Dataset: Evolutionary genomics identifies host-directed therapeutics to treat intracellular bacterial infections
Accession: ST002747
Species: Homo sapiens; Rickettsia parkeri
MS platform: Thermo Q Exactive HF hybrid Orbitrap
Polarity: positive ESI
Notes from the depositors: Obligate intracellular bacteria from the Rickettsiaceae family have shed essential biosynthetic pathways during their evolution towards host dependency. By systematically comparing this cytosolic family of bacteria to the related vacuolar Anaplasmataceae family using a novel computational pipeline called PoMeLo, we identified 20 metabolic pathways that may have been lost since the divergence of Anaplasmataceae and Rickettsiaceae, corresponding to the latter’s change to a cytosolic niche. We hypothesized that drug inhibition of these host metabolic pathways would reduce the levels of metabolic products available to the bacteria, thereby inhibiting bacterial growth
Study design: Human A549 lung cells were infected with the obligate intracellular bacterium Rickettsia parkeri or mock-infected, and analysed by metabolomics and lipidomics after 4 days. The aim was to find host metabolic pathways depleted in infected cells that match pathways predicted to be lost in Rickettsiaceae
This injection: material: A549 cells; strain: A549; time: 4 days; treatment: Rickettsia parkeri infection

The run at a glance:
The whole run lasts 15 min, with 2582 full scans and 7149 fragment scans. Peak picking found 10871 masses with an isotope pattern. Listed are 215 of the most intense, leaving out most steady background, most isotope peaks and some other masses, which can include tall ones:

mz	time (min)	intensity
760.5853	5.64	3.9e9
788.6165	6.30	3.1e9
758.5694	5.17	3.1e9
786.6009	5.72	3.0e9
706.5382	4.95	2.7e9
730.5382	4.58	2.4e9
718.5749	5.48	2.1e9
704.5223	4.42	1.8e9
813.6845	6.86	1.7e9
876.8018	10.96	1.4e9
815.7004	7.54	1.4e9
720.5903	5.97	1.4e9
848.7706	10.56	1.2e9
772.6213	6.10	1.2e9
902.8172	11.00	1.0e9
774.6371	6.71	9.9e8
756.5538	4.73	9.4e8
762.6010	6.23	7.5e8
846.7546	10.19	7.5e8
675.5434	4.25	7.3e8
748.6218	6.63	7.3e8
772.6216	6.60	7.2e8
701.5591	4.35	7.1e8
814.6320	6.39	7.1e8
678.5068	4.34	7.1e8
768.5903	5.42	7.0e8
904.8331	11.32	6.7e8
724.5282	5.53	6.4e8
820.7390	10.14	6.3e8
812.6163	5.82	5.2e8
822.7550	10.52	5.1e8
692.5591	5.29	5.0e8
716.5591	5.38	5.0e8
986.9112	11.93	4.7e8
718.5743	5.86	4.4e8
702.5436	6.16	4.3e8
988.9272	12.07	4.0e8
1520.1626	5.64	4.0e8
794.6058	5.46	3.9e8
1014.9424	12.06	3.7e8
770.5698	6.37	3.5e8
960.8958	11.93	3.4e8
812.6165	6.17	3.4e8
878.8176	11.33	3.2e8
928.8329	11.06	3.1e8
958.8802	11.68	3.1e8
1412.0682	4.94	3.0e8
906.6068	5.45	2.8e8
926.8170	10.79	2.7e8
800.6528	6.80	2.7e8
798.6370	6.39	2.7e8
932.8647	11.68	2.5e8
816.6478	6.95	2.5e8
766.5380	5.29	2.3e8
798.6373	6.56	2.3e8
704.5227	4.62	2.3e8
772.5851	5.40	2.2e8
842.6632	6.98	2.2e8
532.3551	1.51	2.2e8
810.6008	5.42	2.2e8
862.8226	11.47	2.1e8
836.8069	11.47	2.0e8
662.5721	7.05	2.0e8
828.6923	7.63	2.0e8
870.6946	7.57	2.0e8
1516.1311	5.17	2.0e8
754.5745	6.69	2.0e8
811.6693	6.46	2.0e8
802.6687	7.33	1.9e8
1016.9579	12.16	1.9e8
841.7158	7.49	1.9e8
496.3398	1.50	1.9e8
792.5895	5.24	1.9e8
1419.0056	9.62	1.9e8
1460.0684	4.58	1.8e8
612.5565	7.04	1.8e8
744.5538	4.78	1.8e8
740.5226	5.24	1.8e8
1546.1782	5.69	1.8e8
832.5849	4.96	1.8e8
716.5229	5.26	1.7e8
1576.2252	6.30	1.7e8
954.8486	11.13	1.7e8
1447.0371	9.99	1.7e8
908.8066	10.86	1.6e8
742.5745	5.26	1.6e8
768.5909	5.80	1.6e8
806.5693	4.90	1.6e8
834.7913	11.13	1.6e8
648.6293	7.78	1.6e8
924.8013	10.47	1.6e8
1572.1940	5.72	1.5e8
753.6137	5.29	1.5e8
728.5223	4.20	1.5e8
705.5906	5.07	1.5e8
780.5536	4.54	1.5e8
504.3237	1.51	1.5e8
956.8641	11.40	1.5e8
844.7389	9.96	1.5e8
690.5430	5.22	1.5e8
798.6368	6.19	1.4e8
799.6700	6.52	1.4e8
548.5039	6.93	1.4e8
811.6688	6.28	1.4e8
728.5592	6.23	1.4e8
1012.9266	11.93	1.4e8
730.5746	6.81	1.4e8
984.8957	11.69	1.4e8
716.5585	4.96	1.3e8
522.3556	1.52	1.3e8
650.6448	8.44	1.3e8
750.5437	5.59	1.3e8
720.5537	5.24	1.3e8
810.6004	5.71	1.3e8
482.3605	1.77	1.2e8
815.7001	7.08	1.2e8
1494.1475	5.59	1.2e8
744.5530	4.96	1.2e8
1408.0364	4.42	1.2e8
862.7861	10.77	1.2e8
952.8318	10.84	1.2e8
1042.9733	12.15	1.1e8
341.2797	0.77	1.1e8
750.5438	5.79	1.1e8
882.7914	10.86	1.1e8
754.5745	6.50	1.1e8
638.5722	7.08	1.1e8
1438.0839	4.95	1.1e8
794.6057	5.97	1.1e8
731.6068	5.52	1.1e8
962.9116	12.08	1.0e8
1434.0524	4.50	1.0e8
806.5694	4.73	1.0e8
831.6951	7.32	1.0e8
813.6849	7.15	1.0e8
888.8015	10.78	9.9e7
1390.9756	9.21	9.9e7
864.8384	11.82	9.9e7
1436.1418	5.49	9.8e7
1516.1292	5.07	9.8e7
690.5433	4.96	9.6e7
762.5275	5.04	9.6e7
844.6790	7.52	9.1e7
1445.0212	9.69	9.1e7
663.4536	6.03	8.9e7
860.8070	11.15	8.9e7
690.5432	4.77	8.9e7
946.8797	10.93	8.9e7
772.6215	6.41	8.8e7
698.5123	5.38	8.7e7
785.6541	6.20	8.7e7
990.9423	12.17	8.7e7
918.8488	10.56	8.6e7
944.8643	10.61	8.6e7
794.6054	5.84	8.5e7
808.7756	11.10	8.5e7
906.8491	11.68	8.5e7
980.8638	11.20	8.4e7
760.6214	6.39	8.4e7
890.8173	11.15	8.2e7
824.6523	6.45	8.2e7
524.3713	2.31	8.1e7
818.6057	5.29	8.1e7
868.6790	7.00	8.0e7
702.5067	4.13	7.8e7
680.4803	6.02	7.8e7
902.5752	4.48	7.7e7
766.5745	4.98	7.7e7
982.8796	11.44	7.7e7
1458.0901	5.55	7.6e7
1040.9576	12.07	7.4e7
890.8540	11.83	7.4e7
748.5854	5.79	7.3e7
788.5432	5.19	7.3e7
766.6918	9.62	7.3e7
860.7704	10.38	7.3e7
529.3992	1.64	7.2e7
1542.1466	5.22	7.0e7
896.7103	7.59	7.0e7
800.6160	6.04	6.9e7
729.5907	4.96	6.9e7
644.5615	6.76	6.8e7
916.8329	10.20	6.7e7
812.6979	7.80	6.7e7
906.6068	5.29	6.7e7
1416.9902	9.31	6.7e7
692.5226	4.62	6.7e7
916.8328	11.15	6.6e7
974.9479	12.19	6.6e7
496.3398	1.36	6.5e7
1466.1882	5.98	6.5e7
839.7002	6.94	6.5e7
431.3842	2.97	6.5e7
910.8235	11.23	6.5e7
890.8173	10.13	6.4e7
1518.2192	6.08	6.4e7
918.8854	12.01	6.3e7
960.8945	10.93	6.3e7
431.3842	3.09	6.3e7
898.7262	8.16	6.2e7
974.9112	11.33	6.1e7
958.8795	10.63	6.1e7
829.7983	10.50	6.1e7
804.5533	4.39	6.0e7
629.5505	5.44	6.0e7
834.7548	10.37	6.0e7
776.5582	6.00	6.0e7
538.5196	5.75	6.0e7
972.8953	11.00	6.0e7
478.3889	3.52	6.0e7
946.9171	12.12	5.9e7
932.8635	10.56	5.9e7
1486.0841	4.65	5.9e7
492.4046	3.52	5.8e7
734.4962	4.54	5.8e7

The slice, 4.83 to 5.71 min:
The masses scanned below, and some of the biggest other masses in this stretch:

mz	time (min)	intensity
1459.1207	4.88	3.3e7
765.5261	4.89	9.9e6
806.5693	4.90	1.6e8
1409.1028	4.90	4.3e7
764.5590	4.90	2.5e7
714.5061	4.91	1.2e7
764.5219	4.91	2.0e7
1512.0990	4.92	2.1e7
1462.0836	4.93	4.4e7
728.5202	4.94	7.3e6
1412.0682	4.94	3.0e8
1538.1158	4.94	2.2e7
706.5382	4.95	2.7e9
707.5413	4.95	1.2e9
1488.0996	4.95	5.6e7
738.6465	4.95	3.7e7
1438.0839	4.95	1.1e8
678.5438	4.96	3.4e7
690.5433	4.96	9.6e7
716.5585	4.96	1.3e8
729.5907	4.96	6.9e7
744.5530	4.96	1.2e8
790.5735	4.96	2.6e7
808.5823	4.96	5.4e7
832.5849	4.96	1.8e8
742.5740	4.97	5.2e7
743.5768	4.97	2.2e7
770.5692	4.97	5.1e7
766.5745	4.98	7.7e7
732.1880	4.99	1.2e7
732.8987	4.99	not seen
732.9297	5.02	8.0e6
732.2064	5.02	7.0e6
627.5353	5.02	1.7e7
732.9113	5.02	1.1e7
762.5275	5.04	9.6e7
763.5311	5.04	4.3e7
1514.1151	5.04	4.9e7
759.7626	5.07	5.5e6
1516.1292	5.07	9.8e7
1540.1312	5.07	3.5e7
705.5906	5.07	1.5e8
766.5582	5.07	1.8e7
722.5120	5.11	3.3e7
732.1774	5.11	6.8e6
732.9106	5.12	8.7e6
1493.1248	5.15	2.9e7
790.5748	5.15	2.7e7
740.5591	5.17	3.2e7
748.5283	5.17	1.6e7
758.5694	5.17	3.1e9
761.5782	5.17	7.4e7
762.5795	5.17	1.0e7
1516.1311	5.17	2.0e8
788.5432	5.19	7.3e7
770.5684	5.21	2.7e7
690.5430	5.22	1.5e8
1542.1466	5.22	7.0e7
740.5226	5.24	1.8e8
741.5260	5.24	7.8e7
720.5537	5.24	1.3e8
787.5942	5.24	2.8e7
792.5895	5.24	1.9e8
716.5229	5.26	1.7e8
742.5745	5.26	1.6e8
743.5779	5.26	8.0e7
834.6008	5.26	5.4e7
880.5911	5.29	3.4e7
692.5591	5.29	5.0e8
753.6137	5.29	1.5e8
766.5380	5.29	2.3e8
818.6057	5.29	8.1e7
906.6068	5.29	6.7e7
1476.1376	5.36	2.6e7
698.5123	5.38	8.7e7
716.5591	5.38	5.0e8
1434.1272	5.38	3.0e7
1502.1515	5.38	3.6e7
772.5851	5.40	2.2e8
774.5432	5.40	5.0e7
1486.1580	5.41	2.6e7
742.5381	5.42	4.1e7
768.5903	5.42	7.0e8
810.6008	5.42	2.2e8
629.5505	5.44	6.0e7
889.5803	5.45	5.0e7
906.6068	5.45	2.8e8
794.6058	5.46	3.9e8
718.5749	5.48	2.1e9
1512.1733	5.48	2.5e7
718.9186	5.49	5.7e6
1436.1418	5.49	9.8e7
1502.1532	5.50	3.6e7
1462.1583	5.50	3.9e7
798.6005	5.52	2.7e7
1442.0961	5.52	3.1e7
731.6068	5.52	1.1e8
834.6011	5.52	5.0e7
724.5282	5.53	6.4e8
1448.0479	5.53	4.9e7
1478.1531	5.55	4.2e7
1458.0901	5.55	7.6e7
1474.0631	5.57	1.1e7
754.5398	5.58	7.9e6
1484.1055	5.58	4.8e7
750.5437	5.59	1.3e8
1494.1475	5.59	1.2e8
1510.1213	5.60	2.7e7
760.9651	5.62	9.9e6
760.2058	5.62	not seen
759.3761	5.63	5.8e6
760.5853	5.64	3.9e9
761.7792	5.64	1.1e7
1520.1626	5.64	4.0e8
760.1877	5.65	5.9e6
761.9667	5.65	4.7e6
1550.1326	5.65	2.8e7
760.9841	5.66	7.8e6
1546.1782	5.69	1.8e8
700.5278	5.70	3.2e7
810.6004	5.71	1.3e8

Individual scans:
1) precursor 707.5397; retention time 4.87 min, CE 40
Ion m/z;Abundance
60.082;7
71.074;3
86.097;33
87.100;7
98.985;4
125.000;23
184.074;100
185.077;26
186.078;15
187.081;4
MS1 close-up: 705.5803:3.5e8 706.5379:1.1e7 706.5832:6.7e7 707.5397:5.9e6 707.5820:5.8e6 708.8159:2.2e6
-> Lipid PC 30:0 (C38H76NO8P, [M+H]+); chains and positions are not fixed. What was isolated is the M+1 isotope of that ion. (p = 0.91)

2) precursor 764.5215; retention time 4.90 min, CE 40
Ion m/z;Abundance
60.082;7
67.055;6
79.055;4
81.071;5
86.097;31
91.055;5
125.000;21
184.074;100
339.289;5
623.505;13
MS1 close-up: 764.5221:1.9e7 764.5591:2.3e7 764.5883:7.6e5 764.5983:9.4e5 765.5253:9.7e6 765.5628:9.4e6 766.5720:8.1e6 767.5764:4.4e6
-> Tentative composition C43H75NO8P+. (p = 0.76) Class: Glycerophospholipids. The spectrum may be mixed.
Peak formulas, by exact mass:
- m/z 184.074 C5H15NO4P+
- m/z 125.000 C2H6O4P+
- m/z 91.055 C7H7+
- m/z 86.097 C5H12N+
- m/z 81.071 C6H9+
- m/z 79.055 C6H7+
- m/z 67.055 C5H7+
- m/z 60.082 C3H10N+

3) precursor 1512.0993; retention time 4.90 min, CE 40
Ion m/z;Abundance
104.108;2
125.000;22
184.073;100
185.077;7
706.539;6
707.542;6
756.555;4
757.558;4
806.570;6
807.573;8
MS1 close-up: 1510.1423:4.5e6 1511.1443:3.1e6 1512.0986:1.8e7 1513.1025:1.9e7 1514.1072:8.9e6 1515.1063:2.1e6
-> Lipid PC 34:3 (C42H78NO8P, [2M+H]+); chains and positions are not fixed. Another ion of the same compound would help confirm this. (p = 0.92).
Peak formulas, by exact mass:
- m/z 125.000 C2H6O4P+

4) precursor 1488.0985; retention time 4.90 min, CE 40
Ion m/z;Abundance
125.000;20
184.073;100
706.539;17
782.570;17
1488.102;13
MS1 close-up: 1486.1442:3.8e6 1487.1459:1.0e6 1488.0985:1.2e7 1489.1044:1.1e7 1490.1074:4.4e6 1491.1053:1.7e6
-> Tentative composition C82H157N2O16P2+.
Peak formulas, by exact mass:
- m/z 1488.102 precursor
- m/z 125.000 C2H6O4P+

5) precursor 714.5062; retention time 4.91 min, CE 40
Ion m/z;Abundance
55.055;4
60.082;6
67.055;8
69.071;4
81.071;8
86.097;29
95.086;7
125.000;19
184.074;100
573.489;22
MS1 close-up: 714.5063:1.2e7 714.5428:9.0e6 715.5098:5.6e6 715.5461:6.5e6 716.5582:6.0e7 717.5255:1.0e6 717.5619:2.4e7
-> Tentative composition C39H73NO8P+. (p = 0.82).
Peak formulas, by exact mass:
- m/z 184.074 C5H15NO4P+
- m/z 125.000 C2H6O4P+
- m/z 95.086 C7H11+
- m/z 86.097 C5H12N+
- m/z 81.071 C6H9+
- m/z 69.071 C5H9+
- m/z 67.055 C5H7+
- m/z 60.082 C3H10N+
- m/z 55.055 C4H7+

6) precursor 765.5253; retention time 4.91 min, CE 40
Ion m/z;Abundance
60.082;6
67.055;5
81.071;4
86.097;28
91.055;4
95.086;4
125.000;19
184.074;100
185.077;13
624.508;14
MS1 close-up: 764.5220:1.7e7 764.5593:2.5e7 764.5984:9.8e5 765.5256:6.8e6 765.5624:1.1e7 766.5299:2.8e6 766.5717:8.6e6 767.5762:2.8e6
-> Tentative composition C43H75NO8P+. (p = 0.74) Class: Glycerophospholipids. What was isolated is the M+1 isotope of that ion. The spectrum may be mixed.

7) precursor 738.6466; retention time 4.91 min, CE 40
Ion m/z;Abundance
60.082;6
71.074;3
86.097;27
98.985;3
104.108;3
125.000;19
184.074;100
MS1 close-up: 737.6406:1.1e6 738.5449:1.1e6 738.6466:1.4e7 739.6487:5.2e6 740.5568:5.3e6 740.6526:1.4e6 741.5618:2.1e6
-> Small ions: 86.097 C5H12N+, 60.082 C3H10N+.

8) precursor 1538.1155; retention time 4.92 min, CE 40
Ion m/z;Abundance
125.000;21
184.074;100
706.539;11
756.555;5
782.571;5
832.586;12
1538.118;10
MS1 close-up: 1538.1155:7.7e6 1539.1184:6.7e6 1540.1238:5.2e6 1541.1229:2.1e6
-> Probably PC 34:2, C42H80NO8P, as [2M+Na]+. Another ion of the same compound would help confirm this. (p = 0.84)

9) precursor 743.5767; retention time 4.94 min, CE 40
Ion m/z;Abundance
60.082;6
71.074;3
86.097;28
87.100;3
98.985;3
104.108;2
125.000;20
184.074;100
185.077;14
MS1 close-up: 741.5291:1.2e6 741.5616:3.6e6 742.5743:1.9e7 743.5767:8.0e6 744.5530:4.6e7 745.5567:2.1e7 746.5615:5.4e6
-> Probably PC O-34:3, C42H80NO7P, as [M+H]+. What was isolated is the M+1 isotope of that ion. (p = 0.82)

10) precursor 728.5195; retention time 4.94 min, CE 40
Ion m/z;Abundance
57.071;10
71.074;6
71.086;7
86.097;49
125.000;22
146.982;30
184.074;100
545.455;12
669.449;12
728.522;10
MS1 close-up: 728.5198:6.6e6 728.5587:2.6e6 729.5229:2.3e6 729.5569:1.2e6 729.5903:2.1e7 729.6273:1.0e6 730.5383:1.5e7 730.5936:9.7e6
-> Tentative composition C38H76NNaO8P+. (p = 0.87). Class: Glycerophospholipids.
Peak formulas, by exact mass:
- m/z 728.522 precursor
- m/z 146.982 C2H5NaO4P+
- m/z 86.097 C5H12N+
- m/z 71.086 C5H11+
- m/z 57.071 C4H9+

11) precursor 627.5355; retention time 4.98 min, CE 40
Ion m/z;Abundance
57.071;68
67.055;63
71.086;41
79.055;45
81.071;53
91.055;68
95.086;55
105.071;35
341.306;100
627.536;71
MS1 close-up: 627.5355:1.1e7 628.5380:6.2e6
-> Tentative composition C41H71O4+. (p = 0.51).
Peak formulas, by exact mass:
- m/z 627.536 precursor
- m/z 105.071 C8H9+
- m/z 95.086 C7H11+
- m/z 91.055 C7H7+
- m/z 81.071 C6H9+
- m/z 79.055 C6H7+
- m/z 71.086 C5H11+
- m/z 67.055 C5H7+
- m/z 57.071 C4H9+

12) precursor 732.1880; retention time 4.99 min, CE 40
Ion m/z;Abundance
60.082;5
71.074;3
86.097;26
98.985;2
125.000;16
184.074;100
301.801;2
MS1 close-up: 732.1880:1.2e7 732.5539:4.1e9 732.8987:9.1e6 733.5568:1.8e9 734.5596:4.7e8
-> Small ions: 86.097 C5H12N+, 60.082 C3H10N+. The spectrum may be mixed.

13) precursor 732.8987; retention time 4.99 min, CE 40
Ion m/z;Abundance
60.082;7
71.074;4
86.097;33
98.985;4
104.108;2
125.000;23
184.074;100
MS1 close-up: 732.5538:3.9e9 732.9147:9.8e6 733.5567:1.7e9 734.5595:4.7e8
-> Small ions: 86.097 C5H12N+, 60.082 C3H10N+.

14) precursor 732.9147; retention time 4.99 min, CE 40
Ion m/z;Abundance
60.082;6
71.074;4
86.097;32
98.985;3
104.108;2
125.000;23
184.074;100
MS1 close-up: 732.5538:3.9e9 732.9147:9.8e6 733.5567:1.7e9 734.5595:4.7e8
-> Small ions: 86.097 C5H12N+, 60.082 C3H10N+. The spectrum may be mixed.

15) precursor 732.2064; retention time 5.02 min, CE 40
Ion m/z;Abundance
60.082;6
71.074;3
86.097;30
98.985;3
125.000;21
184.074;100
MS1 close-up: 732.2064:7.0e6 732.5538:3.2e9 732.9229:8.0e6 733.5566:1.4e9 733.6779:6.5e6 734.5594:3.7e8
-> Small ions: 86.097 C5H12N+, 60.082 C3H10N+. The spectrum may be mixed.

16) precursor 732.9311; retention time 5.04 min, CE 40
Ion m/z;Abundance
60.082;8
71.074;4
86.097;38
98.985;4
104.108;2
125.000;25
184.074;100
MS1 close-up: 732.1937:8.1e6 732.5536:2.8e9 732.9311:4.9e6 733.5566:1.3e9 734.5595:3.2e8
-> Small ions: 86.097 C5H12N+, 60.082 C3H10N+. The spectrum may be mixed.

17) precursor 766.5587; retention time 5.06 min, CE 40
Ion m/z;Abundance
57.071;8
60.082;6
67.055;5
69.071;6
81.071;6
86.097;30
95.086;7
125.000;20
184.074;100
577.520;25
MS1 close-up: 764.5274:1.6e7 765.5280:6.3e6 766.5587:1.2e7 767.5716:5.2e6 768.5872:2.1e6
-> Small ions: 95.086 C7H11+, 86.097 C5H12N+, 81.071 C6H9+, 69.071 C5H9+, 67.055 C5H7+, 60.082 C3H10N+.

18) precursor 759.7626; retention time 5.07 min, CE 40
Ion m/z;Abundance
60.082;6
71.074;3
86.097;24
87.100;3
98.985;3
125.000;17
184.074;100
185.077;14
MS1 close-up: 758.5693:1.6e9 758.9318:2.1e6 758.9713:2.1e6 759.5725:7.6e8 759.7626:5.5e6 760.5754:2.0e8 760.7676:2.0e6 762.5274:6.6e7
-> Small ions: 86.097 C5H12N+, 60.082 C3H10N+. The spectrum may be mixed.

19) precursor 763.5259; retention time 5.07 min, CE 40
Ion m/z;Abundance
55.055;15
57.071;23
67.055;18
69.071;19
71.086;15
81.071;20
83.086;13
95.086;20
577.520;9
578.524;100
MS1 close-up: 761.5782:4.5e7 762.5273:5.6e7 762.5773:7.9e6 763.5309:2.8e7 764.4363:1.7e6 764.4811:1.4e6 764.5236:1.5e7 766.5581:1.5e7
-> Tentative composition C42H77NaO8P+. Another ion of the same compound would help confirm this. (p = 0.86).
Peak formulas, by exact mass:
- m/z 577.520 C35H70NaO4+
- m/z 95.086 C7H11+
- m/z 83.086 C6H11+
- m/z 81.071 C6H9+
- m/z 71.086 C5H11+
- m/z 69.071 C5H9+
- m/z 67.055 C5H7+
- m/z 57.071 C4H9+
- m/z 55.055 C4H7+

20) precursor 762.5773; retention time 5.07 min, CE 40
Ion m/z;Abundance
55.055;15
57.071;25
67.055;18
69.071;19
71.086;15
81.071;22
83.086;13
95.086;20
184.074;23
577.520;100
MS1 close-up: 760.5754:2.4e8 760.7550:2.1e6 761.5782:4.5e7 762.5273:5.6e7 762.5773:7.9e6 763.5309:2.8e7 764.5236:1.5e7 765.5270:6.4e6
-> Small ions: 95.086 C7H11+, 83.086 C6H11+, 81.071 C6H9+, 71.086 C5H11+, 69.071 C5H9+, 67.055 C5H7+. The spectrum may be mixed.

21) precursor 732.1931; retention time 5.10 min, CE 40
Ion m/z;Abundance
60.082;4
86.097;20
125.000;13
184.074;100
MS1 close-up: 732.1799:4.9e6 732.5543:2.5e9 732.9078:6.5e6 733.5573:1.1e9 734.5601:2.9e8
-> Formula candidates: C35H36ClN3NaO11+, score 0.10. Small ions: 86.097 C5H12N+.

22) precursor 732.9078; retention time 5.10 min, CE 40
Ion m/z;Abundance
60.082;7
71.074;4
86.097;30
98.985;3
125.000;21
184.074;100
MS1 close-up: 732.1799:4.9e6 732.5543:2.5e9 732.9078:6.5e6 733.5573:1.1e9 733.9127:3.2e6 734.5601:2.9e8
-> Small ions: 86.097 C5H12N+, 60.082 C3H10N+. The spectrum may be mixed.

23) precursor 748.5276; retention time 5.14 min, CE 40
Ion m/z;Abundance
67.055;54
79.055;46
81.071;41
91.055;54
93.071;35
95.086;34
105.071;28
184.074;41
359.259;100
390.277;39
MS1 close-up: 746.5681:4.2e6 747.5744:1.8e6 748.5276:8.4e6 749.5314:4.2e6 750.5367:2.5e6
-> The ion is C43H75NO7P+. (p = 0.99). Class: Glycerophospholipids.
Peak formulas, by exact mass:
- m/z 184.074 C5H15NO4P+
- m/z 105.071 C8H9+
- m/z 95.086 C7H11+
- m/z 93.071 C7H9+
- m/z 91.055 C7H7+
- m/z 81.071 C6H9+
- m/z 79.055 C6H7+
- m/z 67.055 C5H7+

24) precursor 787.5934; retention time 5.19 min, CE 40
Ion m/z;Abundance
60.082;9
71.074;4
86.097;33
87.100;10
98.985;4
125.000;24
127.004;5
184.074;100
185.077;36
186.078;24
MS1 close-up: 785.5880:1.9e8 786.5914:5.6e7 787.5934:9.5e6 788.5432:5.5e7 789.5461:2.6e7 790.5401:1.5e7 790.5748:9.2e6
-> Tentative composition C43H84N2O8P+. Another ion of the same compound would help confirm this. (p = 0.77).
Peak formulas, by exact mass:
- m/z 184.074 C5H15NO4P+
- m/z 125.000 C2H6O4P+
- m/z 98.985 H4O4P+
- m/z 86.097 C5H12N+
- m/z 60.082 C3H10N+

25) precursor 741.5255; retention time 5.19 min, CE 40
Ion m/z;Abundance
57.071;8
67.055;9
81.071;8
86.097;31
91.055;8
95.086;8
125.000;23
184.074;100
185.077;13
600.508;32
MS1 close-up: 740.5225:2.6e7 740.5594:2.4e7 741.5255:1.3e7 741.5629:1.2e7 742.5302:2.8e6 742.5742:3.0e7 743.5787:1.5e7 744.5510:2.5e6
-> The ion is C41H75NO8P+. (p = 0.97) Class: Glycerophospholipids. What was isolated is the M+1 isotope of that ion.

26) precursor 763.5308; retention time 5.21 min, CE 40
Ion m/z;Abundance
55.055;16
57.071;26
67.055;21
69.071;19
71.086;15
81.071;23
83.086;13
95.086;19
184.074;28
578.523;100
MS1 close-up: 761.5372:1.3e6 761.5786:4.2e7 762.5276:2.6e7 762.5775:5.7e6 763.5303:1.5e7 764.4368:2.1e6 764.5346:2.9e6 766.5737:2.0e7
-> Lipid PS 34:1 (C40H76NO10P, [M+H]+); chains and positions are not fixed. What was isolated is the M+1 isotope of that ion. (p = 0.92)

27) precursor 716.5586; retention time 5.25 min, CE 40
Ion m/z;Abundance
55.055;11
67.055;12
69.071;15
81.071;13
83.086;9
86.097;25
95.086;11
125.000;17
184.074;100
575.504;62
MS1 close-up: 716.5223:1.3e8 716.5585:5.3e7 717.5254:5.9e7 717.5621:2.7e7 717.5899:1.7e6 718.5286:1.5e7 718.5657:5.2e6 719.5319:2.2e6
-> Probably PC O-32:2, C40H78NO7P, as [M+H]+. A better scan would help confirm this. (p = 0.79) The spectrum may be mixed.
Peak formulas, by exact mass:
- m/z 184.074 C5H15NO4P+
- m/z 125.000 C2H6O4P+
- m/z 95.086 C7H11+
- m/z 86.097 C5H12N+
- m/z 83.086 C6H11+
- m/z 81.071 C6H9+
- m/z 69.071 C5H9+
- m/z 67.055 C5H7+
- m/z 55.055 C4H7+

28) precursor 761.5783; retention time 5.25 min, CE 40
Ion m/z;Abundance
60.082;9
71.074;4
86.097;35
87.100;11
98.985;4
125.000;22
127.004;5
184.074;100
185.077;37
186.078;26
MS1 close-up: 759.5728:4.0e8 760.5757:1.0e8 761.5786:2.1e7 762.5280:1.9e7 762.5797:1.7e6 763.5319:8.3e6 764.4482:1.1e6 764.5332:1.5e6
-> Small ions: 86.097 C5H12N+, 60.082 C3H10N+.

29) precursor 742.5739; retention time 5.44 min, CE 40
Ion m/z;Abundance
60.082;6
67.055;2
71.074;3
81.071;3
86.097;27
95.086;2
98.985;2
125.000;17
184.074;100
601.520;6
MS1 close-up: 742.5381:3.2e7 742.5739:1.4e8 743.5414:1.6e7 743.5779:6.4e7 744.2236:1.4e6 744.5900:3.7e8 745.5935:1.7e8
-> Lipid: PC O-34:3 (C42H80NO7P, [M+H]+). Only the total of carbons and double bonds is known.
Peak formulas, by exact mass:
- m/z 184.074 C5H15NO4P+
- m/z 125.000 C2H6O4P+
- m/z 86.097 C5H12N+
- m/z 60.082 C3H10N+

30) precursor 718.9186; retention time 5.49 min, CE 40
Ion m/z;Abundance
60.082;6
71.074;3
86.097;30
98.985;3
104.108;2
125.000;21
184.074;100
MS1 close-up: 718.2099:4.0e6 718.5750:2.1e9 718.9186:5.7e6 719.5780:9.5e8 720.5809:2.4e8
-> Small ions: 86.097 C5H12N+, 60.082 C3H10N+. The spectrum may be mixed.

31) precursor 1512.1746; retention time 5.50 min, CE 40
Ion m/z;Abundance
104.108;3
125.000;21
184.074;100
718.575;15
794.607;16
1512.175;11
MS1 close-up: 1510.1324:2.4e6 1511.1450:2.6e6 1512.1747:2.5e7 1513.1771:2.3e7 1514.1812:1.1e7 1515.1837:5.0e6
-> Tentative composition C86H165N2O14P2+.
Peak formulas, by exact mass:
- m/z 1512.175 precursor
- m/z 184.074 C5H15NO4P+
- m/z 125.000 C2H6O4P+

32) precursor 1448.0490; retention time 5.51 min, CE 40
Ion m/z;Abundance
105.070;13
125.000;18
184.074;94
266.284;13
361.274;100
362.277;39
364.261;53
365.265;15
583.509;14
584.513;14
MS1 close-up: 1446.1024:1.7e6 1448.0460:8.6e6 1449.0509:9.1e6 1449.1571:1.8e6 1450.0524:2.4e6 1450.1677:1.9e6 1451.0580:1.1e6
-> The ion is C82H149N2O14P2+. Another ion of the same compound would help confirm this.

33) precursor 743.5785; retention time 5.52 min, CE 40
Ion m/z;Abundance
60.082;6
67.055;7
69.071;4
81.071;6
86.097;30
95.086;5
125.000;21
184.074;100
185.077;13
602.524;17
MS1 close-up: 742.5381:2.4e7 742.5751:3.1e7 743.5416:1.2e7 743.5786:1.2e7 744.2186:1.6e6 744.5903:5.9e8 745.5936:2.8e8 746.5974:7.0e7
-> Probably PC O-34:3, C42H80NO7P, as [M+H]+. What was isolated is the M+1 isotope of that ion. (p = 0.80)

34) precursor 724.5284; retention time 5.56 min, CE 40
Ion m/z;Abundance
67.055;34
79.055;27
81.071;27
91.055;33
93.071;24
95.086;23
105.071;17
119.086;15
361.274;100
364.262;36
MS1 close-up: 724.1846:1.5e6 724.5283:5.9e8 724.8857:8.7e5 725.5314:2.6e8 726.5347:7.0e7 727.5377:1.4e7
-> The ion is C41H75NO7P+. (p = 1.00). Class: Glycerophospholipids.
Peak formulas, by exact mass:
- m/z 119.086 C9H11+
- m/z 105.071 C8H9+
- m/z 95.086 C7H11+
- m/z 93.071 C7H9+
- m/z 91.055 C7H7+
- m/z 81.071 C6H9+
- m/z 79.055 C6H7+
- m/z 67.055 C5H7+

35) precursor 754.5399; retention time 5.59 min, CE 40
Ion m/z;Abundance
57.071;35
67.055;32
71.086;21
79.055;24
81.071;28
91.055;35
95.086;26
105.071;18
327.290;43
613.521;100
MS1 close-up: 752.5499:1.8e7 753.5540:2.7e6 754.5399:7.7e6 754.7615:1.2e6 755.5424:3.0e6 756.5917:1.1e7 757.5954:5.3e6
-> The ion is C42H77NO8P+. (p = 1.00). Class: Glycerophospholipids.
Peak formulas, by exact mass:
- m/z 105.071 C8H9+
- m/z 95.086 C7H11+
- m/z 91.055 C7H7+
- m/z 81.071 C6H9+
- m/z 79.055 C6H7+
- m/z 71.086 C5H11+
- m/z 67.055 C5H7+
- m/z 57.071 C4H9+

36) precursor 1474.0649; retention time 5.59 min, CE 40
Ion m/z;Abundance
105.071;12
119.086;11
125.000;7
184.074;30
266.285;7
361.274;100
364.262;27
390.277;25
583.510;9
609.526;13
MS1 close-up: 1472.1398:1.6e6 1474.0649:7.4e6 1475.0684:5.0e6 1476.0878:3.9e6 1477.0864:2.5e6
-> Tentatively the lipid LPE 36:4 (C41H76NO7P, [2M+Na]+). Another ion of the same compound would help confirm this. (p = 0.53).
Peak formulas, by exact mass:
- m/z 390.277 C18H42NNaO4P+
- m/z 361.274 C21H38NaO3+
- m/z 119.086 C9H11+
- m/z 105.071 C8H9+

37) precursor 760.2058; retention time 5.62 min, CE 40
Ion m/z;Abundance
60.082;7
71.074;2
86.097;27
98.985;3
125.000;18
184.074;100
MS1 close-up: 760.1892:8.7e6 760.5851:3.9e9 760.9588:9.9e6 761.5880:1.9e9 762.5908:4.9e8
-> Small ions: 86.097 C5H12N+, 60.082 C3H10N+.

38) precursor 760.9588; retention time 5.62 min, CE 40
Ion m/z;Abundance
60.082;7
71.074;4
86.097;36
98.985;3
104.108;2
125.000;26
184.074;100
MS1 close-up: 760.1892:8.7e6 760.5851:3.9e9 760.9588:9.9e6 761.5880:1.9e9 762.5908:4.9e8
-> Small ions: 86.097 C5H12N+, 60.082 C3H10N+. The spectrum may be mixed.

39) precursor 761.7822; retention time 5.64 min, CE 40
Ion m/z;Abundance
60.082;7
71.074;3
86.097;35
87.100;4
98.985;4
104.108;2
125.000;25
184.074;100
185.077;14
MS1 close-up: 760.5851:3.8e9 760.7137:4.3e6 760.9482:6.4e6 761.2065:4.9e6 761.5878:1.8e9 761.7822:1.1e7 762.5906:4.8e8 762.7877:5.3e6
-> Small ions: 86.097 C5H12N+, 60.082 C3H10N+. The spectrum may be mixed.

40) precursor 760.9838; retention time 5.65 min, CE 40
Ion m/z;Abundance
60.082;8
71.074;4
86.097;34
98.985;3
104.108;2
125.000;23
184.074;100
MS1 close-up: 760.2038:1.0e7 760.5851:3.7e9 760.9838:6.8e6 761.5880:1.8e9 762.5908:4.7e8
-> Small ions: 86.097 C5H12N+, 60.082 C3H10N+. The spectrum may be mixed.

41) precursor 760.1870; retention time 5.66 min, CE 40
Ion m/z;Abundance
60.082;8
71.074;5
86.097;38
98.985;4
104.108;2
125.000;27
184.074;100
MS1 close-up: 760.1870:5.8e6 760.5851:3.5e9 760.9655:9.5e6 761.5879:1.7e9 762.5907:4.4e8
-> Small ions: 86.097 C5H12N+, 60.082 C3H10N+. The spectrum may be mixed.

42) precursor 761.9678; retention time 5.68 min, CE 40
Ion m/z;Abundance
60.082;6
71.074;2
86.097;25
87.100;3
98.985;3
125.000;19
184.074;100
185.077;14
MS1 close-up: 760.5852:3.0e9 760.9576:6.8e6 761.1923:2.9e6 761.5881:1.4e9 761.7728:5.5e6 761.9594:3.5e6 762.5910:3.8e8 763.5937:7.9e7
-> Small ions: 86.097 C5H12N+, 60.082 C3H10N+.

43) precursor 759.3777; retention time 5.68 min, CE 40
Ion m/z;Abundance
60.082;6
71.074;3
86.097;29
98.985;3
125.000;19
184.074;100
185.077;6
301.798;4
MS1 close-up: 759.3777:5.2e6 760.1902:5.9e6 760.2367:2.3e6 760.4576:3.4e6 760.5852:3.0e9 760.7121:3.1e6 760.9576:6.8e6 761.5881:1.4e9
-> Small ions: 86.097 C5H12N+, 60.082 C3H10N+.

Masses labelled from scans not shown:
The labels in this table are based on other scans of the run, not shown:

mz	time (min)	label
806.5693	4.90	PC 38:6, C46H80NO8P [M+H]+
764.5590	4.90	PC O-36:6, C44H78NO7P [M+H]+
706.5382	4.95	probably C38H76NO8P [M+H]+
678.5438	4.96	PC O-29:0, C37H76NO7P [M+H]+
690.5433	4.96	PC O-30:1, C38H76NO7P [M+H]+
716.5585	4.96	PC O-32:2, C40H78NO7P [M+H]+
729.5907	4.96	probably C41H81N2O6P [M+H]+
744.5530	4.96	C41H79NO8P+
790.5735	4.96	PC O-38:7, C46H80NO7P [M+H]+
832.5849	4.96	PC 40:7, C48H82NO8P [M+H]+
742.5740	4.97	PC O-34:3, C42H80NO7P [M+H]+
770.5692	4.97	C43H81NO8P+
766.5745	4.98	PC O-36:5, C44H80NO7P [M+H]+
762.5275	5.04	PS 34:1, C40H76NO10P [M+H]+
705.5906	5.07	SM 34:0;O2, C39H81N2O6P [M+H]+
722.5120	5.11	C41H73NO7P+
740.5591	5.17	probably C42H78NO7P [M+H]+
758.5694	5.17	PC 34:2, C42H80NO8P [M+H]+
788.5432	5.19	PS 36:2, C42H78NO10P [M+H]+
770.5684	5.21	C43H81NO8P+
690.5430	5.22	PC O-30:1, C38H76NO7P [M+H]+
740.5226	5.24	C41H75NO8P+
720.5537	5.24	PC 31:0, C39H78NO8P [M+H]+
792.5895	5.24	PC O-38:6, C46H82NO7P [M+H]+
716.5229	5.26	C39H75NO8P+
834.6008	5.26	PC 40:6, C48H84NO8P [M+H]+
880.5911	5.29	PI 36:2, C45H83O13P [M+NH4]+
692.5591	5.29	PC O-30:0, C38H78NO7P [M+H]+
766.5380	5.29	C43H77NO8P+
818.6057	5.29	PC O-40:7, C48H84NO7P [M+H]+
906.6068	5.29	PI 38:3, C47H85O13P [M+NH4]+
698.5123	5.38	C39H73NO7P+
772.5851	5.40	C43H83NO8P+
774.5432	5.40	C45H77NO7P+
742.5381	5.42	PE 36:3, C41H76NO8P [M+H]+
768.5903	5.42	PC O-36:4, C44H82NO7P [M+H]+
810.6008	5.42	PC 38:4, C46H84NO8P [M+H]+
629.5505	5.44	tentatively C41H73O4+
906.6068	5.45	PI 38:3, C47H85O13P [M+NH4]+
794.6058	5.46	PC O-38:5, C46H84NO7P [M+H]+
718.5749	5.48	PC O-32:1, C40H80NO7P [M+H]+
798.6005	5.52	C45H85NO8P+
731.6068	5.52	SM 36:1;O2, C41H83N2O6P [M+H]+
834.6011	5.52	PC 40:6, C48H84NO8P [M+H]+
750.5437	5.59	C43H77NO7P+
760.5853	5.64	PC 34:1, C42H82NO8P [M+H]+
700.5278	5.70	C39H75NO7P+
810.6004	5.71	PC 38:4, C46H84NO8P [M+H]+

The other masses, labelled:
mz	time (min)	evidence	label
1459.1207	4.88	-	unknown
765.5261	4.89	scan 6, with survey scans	probably an isotope peak of 764.5219
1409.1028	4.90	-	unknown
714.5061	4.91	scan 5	tentatively C39H73NO8P+
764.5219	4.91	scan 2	tentatively C43H75NO8P+ (the spectrum may be mixed)
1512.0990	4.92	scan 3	likely PC 34:3, C42H78NO8P [2M+H]+
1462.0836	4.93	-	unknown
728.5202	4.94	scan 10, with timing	probably [M+Na]+ of the molecule that gives 706.5382 (C38H76NO8P)
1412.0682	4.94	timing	probably [2M+H]+ of the molecule that gives 706.5382 (C38H76NO8P)
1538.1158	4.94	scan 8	likely PC 34:2, C42H80NO8P [2M+Na]+
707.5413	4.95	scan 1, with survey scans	probably an isotope peak of 706.5382
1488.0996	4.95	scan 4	tentatively C82H157N2O16P2+
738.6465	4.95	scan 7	unknown
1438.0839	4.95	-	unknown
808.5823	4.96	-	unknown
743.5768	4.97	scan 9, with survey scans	probably an isotope peak of 742.5740
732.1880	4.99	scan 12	unknown
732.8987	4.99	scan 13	unknown
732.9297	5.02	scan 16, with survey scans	probably an isotope peak of 732.4317
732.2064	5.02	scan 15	unknown
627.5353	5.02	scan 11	tentatively C41H71O4+
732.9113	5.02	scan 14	unknown
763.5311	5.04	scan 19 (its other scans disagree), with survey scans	probably an isotope peak of 762.5275, and not the ion that its scan alone suggests
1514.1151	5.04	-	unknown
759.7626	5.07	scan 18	unknown
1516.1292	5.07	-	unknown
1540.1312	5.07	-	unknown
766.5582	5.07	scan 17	unknown
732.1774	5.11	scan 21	unknown
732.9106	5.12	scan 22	unknown
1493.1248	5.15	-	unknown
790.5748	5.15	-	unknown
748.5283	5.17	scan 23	C43H75NO7P+
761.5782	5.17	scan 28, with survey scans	probably an isotope peak of 758.5694
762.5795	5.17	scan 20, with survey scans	probably an isotope peak of 758.5694
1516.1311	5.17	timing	probably [2M+H]+ of the molecule that gives 758.5694 (PC 34:2)
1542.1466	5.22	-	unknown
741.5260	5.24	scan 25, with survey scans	probably an isotope peak of 740.5226
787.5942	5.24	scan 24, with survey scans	probably an isotope peak of 784.5850, and not the ion that its scan alone suggests
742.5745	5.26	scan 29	PC O-34:3, C42H80NO7P [M+H]+
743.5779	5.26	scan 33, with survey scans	probably an isotope peak of 742.5745
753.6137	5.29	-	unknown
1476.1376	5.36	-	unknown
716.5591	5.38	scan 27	likely PC O-32:2, C40H78NO7P [M+H]+ (the spectrum may be mixed)
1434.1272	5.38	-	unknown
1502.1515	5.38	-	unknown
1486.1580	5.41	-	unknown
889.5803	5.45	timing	probably [M+H]+ of the molecule that gives 906.6068 (PI 38:3)
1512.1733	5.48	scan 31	tentatively C86H165N2O14P2+
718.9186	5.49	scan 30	unknown
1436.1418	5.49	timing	probably [2M+H]+ of the molecule that gives 718.5749 (PC O-32:1)
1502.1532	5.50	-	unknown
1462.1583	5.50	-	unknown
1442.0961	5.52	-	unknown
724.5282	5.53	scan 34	C41H75NO7P+
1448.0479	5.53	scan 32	probably C82H149N2O14P2+
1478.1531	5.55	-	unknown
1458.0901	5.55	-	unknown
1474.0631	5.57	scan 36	tentatively LPE 36:4, C41H76NO7P [2M+Na]+
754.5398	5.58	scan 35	C42H77NO8P+
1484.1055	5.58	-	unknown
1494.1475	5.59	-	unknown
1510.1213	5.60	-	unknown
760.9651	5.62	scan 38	unknown
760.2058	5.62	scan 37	unknown
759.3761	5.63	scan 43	unknown
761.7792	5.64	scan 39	unknown
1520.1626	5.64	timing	probably [2M+H]+ of the molecule that gives 760.5853 (PC 34:1)
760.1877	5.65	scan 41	unknown
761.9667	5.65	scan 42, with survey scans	probably an isotope peak of 760.9510
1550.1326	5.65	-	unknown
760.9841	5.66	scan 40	unknown
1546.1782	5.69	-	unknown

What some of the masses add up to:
- At 4.95 min, 3 masses probably come from one molecule, C38H76NO8P: 706.5382 [M+H]+, 728.5202 [M+Na]+ and 1412.0682 [2M+H]+.
- At 5.17 min, 2 masses probably come from one molecule, PC 34:2 (C42H80NO8P): 758.5694 [M+H]+ and 1516.1311 [2M+H]+.
- At 5.45 min, 2 masses probably come from one molecule, PI 38:3 (C47H85O13P): 906.6068 [M+NH4]+ and 889.5803 [M+H]+.
- At 5.48 min, 2 masses probably come from one molecule, PC O-32:1 (C40H80NO7P): 718.5749 [M+H]+ and 1436.1418 [2M+H]+.
- At 5.64 min, 2 masses probably come from one molecule, PC 34:1 (C42H82NO8P): 760.5853 [M+H]+ and 1520.1626 [2M+H]+.